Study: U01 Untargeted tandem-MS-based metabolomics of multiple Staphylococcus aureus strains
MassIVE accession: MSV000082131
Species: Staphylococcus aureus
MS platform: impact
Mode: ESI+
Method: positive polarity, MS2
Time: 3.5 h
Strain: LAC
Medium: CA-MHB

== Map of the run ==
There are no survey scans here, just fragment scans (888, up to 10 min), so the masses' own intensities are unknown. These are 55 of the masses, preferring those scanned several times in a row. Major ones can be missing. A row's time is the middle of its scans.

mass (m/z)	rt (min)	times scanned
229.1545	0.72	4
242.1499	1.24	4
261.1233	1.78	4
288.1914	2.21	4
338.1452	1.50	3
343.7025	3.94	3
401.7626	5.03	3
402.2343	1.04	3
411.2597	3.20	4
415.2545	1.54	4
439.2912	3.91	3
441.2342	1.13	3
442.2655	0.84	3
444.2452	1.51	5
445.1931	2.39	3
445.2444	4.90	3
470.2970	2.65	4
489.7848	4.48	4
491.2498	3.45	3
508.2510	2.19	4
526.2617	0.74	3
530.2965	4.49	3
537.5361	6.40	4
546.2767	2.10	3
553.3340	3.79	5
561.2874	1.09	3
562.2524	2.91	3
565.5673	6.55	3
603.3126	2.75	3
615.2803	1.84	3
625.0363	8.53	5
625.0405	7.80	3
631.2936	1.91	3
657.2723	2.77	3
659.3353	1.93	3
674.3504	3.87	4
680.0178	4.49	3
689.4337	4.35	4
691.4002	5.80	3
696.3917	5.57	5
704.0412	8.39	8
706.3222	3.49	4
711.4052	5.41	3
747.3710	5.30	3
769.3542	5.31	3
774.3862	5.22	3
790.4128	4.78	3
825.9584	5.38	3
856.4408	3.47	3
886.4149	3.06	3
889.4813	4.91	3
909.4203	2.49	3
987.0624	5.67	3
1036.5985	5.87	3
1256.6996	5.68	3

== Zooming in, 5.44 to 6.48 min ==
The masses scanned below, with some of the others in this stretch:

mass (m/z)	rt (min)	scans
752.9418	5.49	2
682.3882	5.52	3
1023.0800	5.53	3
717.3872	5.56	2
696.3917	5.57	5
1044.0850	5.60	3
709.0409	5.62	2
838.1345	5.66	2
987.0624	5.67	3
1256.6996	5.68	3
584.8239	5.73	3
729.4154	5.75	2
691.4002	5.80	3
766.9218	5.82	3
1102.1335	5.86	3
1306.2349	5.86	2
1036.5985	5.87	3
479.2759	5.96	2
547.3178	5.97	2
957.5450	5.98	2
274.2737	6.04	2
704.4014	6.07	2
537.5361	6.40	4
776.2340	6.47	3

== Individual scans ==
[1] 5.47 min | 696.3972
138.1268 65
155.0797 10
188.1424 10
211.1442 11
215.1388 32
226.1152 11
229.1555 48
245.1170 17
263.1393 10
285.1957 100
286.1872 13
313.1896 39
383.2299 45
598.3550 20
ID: Fragments with one fitting formula: 138.1268 C9H16N+.

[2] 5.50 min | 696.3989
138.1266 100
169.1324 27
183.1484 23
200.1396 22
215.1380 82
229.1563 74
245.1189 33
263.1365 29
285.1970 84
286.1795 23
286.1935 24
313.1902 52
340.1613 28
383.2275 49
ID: No annotation.

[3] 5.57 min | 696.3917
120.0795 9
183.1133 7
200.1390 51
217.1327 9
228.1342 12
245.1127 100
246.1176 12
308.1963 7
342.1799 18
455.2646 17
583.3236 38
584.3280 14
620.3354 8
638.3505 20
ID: No annotation.

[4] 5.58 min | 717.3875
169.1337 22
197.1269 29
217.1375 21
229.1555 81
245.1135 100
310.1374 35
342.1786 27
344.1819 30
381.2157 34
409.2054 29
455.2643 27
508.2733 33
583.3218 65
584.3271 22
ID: Fragments with one fitting formula: 169.1337 C9H17N2O+.

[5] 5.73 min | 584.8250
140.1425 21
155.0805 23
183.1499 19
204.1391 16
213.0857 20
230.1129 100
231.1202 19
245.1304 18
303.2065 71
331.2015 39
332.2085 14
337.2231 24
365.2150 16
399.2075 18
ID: Fragments with one fitting formula: 140.1425 C9H18N+.

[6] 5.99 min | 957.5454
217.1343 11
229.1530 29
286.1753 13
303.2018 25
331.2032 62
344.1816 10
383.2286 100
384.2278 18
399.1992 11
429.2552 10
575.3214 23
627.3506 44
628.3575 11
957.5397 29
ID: Ion C51H73N8O10+, likely [M+H]+ of C51H72N8O10; structure open. Confidence 0.80.
Peaks: m/z 217.1343 C13H17N2O+; m/z 229.1530 C11H21N2O3+; m/z 957.5397 C51H73N8O10+ (precursor)

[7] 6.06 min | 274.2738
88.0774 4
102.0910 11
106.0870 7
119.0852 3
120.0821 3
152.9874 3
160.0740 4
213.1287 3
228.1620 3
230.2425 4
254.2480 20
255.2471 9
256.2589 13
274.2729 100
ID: The ion is C16H36NO2+.

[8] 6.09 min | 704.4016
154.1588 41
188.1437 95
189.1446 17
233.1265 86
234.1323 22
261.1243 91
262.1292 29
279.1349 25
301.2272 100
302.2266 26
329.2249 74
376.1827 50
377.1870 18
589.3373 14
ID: Ion C39H54N5O7+, likely [M+H]+ of C39H53N5O7; structure open. Confidence 0.79. Class: Carboxylic acids and derivatives.
Peaks: m/z 154.1588 C10H20N+; m/z 188.1437 C13H18N+; m/z 233.1265 C13H17N2O2+; m/z 301.2272 C19H29N2O+; m/z 329.2249 C25H29+; m/z 589.3373 C34H45N4O5+

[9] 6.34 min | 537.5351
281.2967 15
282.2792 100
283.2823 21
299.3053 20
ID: Tentatively N-[2-(hexadecanoylamino)ethyl]hexadecanamide, CCCCCCCCCCCCCCCC(=O)NCCNC(=O)CCCCCCCCCCCCCCC or a related isomer (C34H68N2O2, [M+H]+). Confidence 0.59. Class: Fatty Acyls. A better scan would help confirm this.
Peaks: m/z 282.2792 C18H36NO+; m/z 299.3053 C18H39N2O+

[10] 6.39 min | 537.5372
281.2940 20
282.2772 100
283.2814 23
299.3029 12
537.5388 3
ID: Tentatively N-[2-(hexadecanoylamino)ethyl]hexadecanamide, CCCCCCCCCCCCCCCC(=O)NCCNC(=O)CCCCCCCCCCCCCCC or a related isomer (C34H68N2O2, [M+H]+). Confidence 0.68. Class: Fatty Acyls.
Peaks: m/z 281.2940 C18H37N2+; m/z 282.2772 C18H36NO+; m/z 299.3029 C18H39N2O+; m/z 537.5388 C34H69N2O2+ (precursor)

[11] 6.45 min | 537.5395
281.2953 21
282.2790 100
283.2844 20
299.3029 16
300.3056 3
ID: Tentatively N-[2-(hexadecanoylamino)ethyl]hexadecanamide, CCCCCCCCCCCCCCCC(=O)NCCNC(=O)CCCCCCCCCCCCCCC or a related isomer (C34H68N2O2, [M+H]+). Confidence 0.68. Class: Fatty Acyls.
Peaks: m/z 281.2953 C18H37N2+; m/z 282.2790 C18H36NO+; m/z 299.3029 C18H39N2O+

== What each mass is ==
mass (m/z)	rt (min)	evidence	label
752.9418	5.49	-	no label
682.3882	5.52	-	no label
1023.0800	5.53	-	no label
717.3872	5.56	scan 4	no label
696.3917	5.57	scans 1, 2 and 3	no label
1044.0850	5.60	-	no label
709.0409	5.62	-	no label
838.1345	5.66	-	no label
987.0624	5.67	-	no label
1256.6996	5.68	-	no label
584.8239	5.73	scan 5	no label
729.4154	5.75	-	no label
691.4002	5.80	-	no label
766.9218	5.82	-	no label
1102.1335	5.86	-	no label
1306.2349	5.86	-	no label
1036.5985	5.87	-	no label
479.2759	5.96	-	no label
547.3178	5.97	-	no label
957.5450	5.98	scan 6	probably C51H72N8O10 [M+H]+
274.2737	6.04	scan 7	probably C16H36NO2+
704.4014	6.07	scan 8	probably C39H53N5O7 [M+H]+
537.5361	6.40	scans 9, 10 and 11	tentatively N-[2-(hexadecanoylamino)ethyl]hexadecanamide or an isomer, C34H68N2O2 [M+H]+, usually a lab contaminant
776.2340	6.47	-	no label